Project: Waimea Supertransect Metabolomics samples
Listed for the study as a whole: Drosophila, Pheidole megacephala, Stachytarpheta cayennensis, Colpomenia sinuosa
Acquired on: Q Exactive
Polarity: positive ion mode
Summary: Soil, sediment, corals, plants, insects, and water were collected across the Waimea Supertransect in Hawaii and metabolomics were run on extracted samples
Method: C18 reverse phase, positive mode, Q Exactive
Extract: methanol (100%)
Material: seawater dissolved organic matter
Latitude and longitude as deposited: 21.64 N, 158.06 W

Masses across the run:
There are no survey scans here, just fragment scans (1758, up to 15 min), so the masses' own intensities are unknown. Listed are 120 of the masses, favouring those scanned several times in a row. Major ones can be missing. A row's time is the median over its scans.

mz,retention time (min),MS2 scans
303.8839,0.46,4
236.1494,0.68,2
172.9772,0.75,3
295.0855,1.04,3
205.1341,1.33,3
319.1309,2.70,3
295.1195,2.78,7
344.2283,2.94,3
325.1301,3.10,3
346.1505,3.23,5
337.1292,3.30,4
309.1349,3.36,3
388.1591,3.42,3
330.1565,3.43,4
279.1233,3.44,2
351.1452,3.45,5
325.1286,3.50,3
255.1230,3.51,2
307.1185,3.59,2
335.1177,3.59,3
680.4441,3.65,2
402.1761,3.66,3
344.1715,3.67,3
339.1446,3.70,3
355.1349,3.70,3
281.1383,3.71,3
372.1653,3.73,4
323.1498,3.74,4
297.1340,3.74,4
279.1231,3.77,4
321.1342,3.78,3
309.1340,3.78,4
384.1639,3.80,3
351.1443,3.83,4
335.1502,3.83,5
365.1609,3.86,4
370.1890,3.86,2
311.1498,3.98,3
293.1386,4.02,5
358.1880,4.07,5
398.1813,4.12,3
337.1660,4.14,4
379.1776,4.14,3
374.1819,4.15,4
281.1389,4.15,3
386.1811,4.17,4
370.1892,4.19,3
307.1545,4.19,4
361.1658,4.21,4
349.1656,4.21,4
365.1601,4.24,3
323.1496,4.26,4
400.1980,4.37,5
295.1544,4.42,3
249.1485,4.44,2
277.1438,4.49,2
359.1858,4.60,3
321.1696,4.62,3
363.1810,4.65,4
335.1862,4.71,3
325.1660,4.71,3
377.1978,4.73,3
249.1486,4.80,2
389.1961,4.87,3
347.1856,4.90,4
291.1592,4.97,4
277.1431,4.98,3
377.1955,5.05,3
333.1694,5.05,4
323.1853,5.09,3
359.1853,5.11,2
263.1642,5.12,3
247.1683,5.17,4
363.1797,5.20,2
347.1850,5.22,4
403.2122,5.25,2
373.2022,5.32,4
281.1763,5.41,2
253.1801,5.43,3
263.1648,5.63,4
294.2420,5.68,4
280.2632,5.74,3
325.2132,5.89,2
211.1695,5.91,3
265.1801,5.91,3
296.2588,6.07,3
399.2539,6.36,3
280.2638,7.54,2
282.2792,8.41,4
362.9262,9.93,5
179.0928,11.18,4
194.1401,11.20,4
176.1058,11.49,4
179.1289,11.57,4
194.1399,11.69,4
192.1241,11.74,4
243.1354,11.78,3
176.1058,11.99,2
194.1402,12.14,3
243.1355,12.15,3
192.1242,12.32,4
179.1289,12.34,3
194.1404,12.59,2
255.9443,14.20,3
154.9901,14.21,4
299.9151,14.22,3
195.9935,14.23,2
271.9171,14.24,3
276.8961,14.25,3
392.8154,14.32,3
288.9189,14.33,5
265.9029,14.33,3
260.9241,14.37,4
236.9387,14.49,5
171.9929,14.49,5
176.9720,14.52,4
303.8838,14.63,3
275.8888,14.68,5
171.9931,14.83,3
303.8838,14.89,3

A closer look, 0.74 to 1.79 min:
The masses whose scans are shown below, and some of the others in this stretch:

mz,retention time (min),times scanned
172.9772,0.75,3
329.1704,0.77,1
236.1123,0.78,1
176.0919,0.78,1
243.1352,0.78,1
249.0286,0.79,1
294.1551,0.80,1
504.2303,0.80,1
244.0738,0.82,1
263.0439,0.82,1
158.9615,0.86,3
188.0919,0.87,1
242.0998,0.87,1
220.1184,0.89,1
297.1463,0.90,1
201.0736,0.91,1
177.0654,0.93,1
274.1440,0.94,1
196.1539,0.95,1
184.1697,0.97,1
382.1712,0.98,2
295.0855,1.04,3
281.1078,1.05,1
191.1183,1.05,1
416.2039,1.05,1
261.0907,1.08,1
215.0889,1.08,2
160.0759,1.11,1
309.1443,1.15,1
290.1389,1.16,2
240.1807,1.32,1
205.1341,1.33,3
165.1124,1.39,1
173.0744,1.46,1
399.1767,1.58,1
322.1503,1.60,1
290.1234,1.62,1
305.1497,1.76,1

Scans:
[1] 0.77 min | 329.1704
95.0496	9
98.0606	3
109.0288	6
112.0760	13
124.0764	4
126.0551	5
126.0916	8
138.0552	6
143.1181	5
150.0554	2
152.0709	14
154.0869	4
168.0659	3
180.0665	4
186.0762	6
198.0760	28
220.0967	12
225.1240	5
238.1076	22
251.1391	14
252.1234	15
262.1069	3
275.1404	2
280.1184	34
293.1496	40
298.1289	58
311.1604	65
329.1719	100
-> The ion is C15H25N2O6+. Confidence 0.98.
Peak assignments: 95.0496 = C6H7O+ | 98.0606 = C5H8NO+ | 109.0288 = C6H5O2+ | 112.0760 = C6H10NO+ | 124.0764 = C7H10NO+ | 126.0551 = C6H8NO2+ | 126.0916 = C7H12NO+ | 138.0552 = C7H8NO2+ | 143.1181 = C7H15N2O+ | 152.0709 = C8H10NO2+ | 154.0869 = C8H12NO2+ | 168.0659 = C8H10NO3+ | 180.0665 = C9H10NO3+ | 186.0762 = C8H12NO4+ | 198.0760 = C9H12NO4+ | 220.0967 = C12H14NO3+ | 225.1240 = C11H17N2O3+ | 238.1076 = C12H16NO4+ loss of C3H9NO2 | 251.1391 = C13H19N2O3+ loss of C2H6O3 | 252.1234 = C13H18NO4+ loss of C2H7NO2 | 280.1184 = C14H18NO5+ | 293.1496 = C15H21N2O4+ loss of 2 H2O | 298.1289 = C14H20NO6+ loss of CH5N | 311.1604 = C15H23N2O5+ loss of H2O | 329.1719 = C15H25N2O6+ precursor

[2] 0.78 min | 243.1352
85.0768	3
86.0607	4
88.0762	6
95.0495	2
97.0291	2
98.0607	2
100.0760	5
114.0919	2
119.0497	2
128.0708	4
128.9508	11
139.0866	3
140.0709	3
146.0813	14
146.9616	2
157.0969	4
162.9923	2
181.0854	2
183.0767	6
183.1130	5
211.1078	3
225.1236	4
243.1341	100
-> The ion is C11H19N2O4+. Confidence 0.97. Likely class: Carboxylic acids and derivatives.
Peak assignments: 85.0768 = C4H9N2+ | 86.0607 = C4H8NO+ | 88.0762 = C4H10NO+ | 95.0495 = C6H7O+ | 97.0291 = C5H5O2+ | 98.0607 = C5H8NO+ | 100.0760 = C5H10NO+ | 114.0919 = C6H12NO+ | 119.0497 = C8H7O+ | 128.0708 = C6H10NO2+ | 139.0866 = C7H11N2O+ | 140.0709 = C7H10NO2+ | 146.0813 = C6H12NO3+ loss of C5H7NO | 157.0969 = C7H13N2O2+ loss of C4H6O2 | 183.0767 = C8H11N2O3+ loss of C3H8O | 183.1130 = C9H15N2O2+ loss of C2H4O2 | 211.1078 = C10H15N2O3+ loss of CH4O | 225.1236 = C11H17N2O3+ loss of H2O | 243.1341 = C11H19N2O4+ precursor

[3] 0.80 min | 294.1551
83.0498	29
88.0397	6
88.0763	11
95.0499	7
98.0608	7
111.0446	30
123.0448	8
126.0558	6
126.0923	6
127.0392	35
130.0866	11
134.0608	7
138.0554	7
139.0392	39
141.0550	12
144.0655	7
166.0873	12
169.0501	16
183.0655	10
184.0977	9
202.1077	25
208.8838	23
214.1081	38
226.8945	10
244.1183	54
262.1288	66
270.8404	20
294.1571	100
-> Likely formula C12H23NO7 ([M+H]+, ion C12H24NO7+). Confidence 0.94.
Peak assignments: 83.0498 = C5H7O+ | 88.0397 = C3H6NO2+ | 88.0763 = C4H10NO+ | 95.0499 = C6H7O+ | 98.0608 = C5H8NO+ | 111.0446 = C6H7O2+ | 123.0448 = C7H7O2+ | 126.0558 = C6H8NO2+ | 126.0923 = C7H12NO+ | 127.0392 = C6H7O3+ | 130.0866 = C6H12NO2+ | 134.0608 = C8H8NO+ | 138.0554 = C7H8NO2+ | 139.0392 = C7H7O3+ | 141.0550 = C7H9O3+ | 144.0655 = C6H10NO3+ | 166.0873 = C9H12NO2+ | 183.0655 = C9H11O4+ | 184.0977 = C9H14NO3+ | 202.1077 = C9H16NO4+ loss of C3H8O3 | 214.1081 = C10H16NO4+ | 244.1183 = C11H18NO5+ | 262.1288 = C11H20NO6+ loss of CH4O | 294.1571 = C12H24NO7+ precursor

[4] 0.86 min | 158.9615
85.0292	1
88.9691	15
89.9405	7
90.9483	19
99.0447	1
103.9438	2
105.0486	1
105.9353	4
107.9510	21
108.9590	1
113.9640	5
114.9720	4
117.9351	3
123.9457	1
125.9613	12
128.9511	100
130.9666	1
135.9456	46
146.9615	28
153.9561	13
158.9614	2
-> Reads as salt cluster ion. Confidence 0.80.

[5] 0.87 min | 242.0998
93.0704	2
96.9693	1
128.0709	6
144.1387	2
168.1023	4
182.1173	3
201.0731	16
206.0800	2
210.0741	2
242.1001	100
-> Ion formula probably C9H17NNaO5+. A better scan would help confirm this.

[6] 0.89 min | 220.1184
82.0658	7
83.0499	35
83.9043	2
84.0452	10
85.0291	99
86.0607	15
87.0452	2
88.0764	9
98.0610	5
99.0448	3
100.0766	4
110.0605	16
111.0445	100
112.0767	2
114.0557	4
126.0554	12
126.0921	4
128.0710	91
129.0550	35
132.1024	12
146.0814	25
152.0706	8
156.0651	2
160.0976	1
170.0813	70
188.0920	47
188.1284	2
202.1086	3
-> Likely formula C9H17NO5 ([M+H]+, ion C9H18NO5+). Confidence 1.00. Likely class: Organooxygen compounds.
Peak assignments: 82.0658 = C5H8N+ | 83.0499 = C5H7O+ | 84.0452 = C4H6NO+ | 85.0291 = C4H5O2+ | 86.0607 = C4H8NO+ | 88.0764 = C4H10NO+ | 98.0610 = C5H8NO+ | 100.0766 = C5H10NO+ | 110.0605 = C6H8NO+ | 111.0445 = C6H7O2+ | 126.0554 = C6H8NO2+ | 126.0921 = C7H12NO+ loss of C2H6O4 | 128.0710 = C6H10NO2+ loss of C3H8O3 | 129.0550 = C6H9O3+ loss of C3H9NO2 | 132.1024 = C6H14NO2+ loss of C3H4O3 | 146.0814 = C6H12NO3+ loss of C3H6O2 | 152.0706 = C8H10NO2+ | 170.0813 = C8H12NO3+ | 188.0920 = C8H14NO4+ loss of CH4O

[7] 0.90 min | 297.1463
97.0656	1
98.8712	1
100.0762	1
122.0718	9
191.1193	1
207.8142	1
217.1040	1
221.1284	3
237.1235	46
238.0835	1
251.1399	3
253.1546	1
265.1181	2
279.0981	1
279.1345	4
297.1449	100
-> Ion formula probably C14H21N2O5+. A better scan would help confirm this. Confidence 0.73.
Peak assignments: 221.1284 = C12H17N2O2+ loss of C2H4O3 | 237.1235 = C12H17N2O3+ loss of C2H4O2 | 251.1399 = C13H19N2O3+ loss of CH2O2 | 279.1345 = C14H19N2O4+ loss of H2O | 297.1449 = C14H21N2O5+ precursor

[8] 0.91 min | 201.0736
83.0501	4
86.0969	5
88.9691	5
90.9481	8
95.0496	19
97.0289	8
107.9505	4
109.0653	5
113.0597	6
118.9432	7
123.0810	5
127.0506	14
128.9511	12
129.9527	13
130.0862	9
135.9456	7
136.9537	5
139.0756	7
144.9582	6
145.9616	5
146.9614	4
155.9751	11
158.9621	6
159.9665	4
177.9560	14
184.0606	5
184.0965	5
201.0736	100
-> Reads as inorganic or metal-containing ion. A better scan would help confirm this. Confidence 0.78.

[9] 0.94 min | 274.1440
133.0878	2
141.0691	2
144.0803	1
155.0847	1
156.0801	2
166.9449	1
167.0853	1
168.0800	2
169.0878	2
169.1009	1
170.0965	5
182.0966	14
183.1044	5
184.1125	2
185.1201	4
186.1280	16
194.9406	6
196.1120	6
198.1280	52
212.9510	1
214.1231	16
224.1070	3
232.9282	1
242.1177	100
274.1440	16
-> Likely beta-ERYTHROIDINE, COC1C=CC2=CCN3CCC4=C(CC(=O)OC4)C23C1 (C16H19NO3, [M+H]+). Confidence 0.72.
Peak assignments: 170.0965 = C12H12N+ | 182.0966 = C13H12N+ loss of C3H8O3 | 186.1280 = C13H16N+ loss of C3H4O3 | 196.1120 = C14H14N+ loss of C2H6O3 | 198.1280 = C14H16N+ loss of C2H4O3 | 214.1231 = C14H16NO+ loss of C2H4O2 | 242.1177 = C15H16NO2+ loss of CH4O | 274.1440 = C16H20NO3+ precursor
Chance of each structure for C16H19NO3 [M+H]+: beta-ERYTHROIDINE, COC1C=CC2=CCN3CCC4=C(CC(=O)OC4)C23C1, p=0.72 | other, p=0.28

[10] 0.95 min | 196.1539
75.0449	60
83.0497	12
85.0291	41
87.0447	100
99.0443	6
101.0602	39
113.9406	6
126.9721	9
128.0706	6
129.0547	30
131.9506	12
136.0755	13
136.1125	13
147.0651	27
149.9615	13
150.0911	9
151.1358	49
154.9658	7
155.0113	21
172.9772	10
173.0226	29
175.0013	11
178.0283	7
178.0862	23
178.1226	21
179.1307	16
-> Likely formula C8H18O4 ([M+NH4]+, ion C8H22NO4+).

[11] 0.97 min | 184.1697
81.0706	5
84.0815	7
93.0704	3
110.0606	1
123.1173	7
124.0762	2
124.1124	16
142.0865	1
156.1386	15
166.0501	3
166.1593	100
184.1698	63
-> Likely formula C11H21NO ([M+H]+, ion C11H22NO+). Confidence 0.84.
Peak assignments: 81.0706 = C6H9+ | 84.0815 = C5H10N+ | 123.1173 = C9H15+ loss of C2H7NO | 124.1124 = C8H14N+ loss of C3H8O | 156.1386 = C9H18NO+ loss of C2H4 | 166.1593 = C11H20N+ loss of H2O | 184.1698 = C11H22NO+ precursor

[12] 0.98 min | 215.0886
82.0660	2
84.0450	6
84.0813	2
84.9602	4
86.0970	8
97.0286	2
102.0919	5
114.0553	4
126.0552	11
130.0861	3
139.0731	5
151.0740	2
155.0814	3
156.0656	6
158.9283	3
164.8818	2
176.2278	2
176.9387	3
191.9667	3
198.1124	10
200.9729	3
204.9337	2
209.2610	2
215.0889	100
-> Losses from the precursor: CH2O2 + H2O to 151.0740. Formula: undetermined. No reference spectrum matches.

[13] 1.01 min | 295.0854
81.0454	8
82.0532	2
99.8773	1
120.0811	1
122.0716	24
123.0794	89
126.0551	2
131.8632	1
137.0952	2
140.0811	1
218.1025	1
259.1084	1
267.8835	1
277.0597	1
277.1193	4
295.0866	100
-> Likely formula C12H14N4O3S ([M+H]+, ion C12H15N4O3S+). Confidence 0.70.
Peak assignments: 81.0454 = C4H5N2+ | 122.0716 = C6H8N3+ | 123.0794 = C6H9N3+• | 295.0866 = C12H15N4O3S+ precursor
Chance of each structure for C12H14N4O3S [M+H]+: Cc1ncc(Cn2c(C)c(CC(=O)O)sc2=O)c(N)n1 (in silico), p=0.13 | other, p=0.87

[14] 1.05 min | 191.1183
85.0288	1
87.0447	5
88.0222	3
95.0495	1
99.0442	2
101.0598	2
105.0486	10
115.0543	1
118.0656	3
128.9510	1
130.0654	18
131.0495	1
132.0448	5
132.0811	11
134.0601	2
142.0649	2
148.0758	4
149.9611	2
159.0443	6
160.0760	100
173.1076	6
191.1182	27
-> Putatively alline (C11H14N2O, [M+H]+): CN1CCC2(O)c3ccccc3NC12. (Organoheterocyclic compounds > Indoles and derivatives).
Peak assignments: 118.0656 = C8H8N+ loss of C3H7NO | 130.0654 = C9H8N+ loss of C2H7NO | 132.0448 = C8H6NO+ loss of C3H9N | 132.0811 = C9H10N+ loss of C2H5NO | 134.0601 = C8H8NO+ loss of C3H7N | 142.0649 = C10H8N+ | 148.0758 = C9H10NO+ loss of C2H5N | 160.0760 = C10H10NO+ loss of CH5N | 173.1076 = C11H13N2+ loss of H2O | 191.1182 = C11H15N2O+ precursor

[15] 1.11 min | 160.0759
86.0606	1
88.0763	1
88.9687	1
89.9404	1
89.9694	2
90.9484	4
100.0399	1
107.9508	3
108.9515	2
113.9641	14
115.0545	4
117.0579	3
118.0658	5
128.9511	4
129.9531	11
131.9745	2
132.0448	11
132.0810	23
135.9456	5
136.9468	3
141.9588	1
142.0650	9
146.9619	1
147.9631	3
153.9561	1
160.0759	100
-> The ion is C10H10NO+. Possibly formed in the source. Confidence 0.95.
Peak assignments: 115.0545 = C9H7+ loss of CH3NO | 117.0579 = C8H7N+• | 118.0658 = C8H8N+ loss of C2H2O | 132.0448 = C8H6NO+ loss of C2H4 | 132.0810 = C9H10N+ loss of CO | 142.0650 = C10H8N+ loss of H2O | 160.0759 = C10H10NO+ precursor

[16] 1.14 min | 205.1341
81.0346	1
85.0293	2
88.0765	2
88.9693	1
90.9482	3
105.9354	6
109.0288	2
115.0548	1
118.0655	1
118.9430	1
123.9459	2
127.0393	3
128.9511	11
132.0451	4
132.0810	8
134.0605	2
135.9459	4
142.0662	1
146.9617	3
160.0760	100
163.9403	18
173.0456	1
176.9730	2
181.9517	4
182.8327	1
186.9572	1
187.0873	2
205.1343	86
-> Likely formula C12H16N2O ([M+H]+, ion C12H17N2O+). Confidence 0.85. Likely class: Indoles and derivatives.
Peak assignments: 132.0810 = C9H10N+ loss of C3H7NO | 160.0760 = C10H10NO+ loss of C2H7N | 205.1343 = C12H17N2O+ precursor

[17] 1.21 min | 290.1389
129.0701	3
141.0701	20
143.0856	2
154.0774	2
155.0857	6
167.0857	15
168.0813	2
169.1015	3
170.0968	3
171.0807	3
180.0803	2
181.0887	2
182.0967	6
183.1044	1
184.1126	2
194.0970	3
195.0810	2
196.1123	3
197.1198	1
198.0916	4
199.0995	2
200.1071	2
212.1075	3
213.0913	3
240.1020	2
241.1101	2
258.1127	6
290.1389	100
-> The ion is C16H20NO4+. Confidence 1.00.
Peak assignments: 129.0701 = C10H9+ | 141.0701 = C11H9+ | 143.0856 = C11H11+ | 155.0857 = C12H11+ | 167.0857 = C13H11+ | 168.0813 = C12H10N+ | 169.1015 = C13H13+ | 170.0968 = C12H12N+ | 171.0807 = C12H11O+ | 182.0967 = C13H12N+ | 184.1126 = C13H14N+ | 194.0970 = C14H12N+ | 195.0810 = C14H11O+ | 196.1123 = C14H14N+ loss of C2H6O4 | 198.0916 = C13H12NO+ loss of C3H8O3 | 200.1071 = C13H14NO+ loss of C3H6O3 | 212.1075 = C14H14NO+ loss of C2H6O3 | 213.0913 = C14H13O2+ loss of C2H7NO2 | 240.1020 = C15H14NO2+ | 258.1127 = C15H16NO3+ loss of CH4O | 290.1389 = C16H20NO4+ precursor

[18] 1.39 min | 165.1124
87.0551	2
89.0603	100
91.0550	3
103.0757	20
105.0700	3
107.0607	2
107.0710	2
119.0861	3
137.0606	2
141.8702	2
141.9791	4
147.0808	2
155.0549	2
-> Likely formula C7H16O4 ([M+H]+, ion C7H17O4+). Confidence 0.98. Likely class: Organooxygen compounds.
Peak assignments: 89.0603 = C4H9O2+ loss of C3H8O2 | 103.0757 = C5H11O2+ loss of C2H6O2

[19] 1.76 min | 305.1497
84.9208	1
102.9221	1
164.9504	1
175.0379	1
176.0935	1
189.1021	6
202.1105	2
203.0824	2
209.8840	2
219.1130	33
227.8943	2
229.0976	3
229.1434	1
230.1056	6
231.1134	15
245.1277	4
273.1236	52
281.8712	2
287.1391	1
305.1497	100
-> Ion formula probably C16H21N2O4+. Another ion of the same compound would help confirm this. Confidence 0.70.
Peak assignments: 189.1021 = C11H13N2O+ | 219.1130 = C12H15N2O2+ loss of C4H6O2 | 229.0976 = C13H13N2O2+ loss of C3H8O2 | 230.1056 = C13H14N2O2+• | 231.1134 = C13H15N2O2+ loss of C3H6O2 | 273.1236 = C15H17N2O3+ loss of CH4O | 305.1497 = C16H21N2O4+ precursor

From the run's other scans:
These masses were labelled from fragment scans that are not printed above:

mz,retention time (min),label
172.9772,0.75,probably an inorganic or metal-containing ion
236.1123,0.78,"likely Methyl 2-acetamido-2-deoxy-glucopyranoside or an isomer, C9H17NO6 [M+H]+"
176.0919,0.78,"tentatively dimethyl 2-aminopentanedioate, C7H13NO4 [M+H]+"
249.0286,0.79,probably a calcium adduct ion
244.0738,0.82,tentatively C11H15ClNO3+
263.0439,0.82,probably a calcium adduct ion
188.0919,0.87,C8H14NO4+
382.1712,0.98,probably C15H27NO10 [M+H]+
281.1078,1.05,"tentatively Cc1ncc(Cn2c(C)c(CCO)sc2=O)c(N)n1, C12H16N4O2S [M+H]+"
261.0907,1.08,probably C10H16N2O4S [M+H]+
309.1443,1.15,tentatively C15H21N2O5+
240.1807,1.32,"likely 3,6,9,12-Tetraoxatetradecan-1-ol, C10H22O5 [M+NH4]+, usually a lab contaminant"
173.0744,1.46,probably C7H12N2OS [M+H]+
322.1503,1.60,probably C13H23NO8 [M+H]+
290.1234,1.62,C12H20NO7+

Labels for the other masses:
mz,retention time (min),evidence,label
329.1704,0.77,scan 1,C15H25N2O6+
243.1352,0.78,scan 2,C11H19N2O4+
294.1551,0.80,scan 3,probably C12H23NO7 [M+H]+
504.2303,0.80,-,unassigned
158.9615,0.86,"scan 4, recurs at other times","probably a salt cluster ion (perhaps background, or a peak's tail)"
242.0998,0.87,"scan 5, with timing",probably [M+Na]+ of the molecule that gives 220.1184 (C9H17NO5)
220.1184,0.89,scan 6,probably C9H17NO5 [M+H]+
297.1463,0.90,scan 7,tentatively C14H21N2O5+
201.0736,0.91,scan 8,probably an inorganic or metal-containing ion
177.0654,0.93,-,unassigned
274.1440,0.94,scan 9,"likely beta-ERYTHROIDINE, C16H19NO3 [M+H]+"
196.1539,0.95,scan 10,probably C8H18O4 [M+NH4]+
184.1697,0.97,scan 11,probably C11H21NO [M+H]+
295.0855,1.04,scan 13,probably C12H14N4O3S [M+H]+
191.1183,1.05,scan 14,"putatively alline, C11H14N2O [M+H]+"
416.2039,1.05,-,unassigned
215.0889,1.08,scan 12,unassigned
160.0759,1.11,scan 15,probably C10H10NO+
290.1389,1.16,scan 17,C16H20NO4+
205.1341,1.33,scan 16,probably C12H16N2O [M+H]+
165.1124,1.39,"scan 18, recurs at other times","probably C7H16O4 [M+H]+ (perhaps background, or a peak's tail)"
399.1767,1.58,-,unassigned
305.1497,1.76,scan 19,tentatively C16H21N2O4+

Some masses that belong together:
- At 0.89 min, 2 masses probably come from one molecule, C9H17NO5: 220.1184 [M+H]+ and 242.0998 [M+Na]+.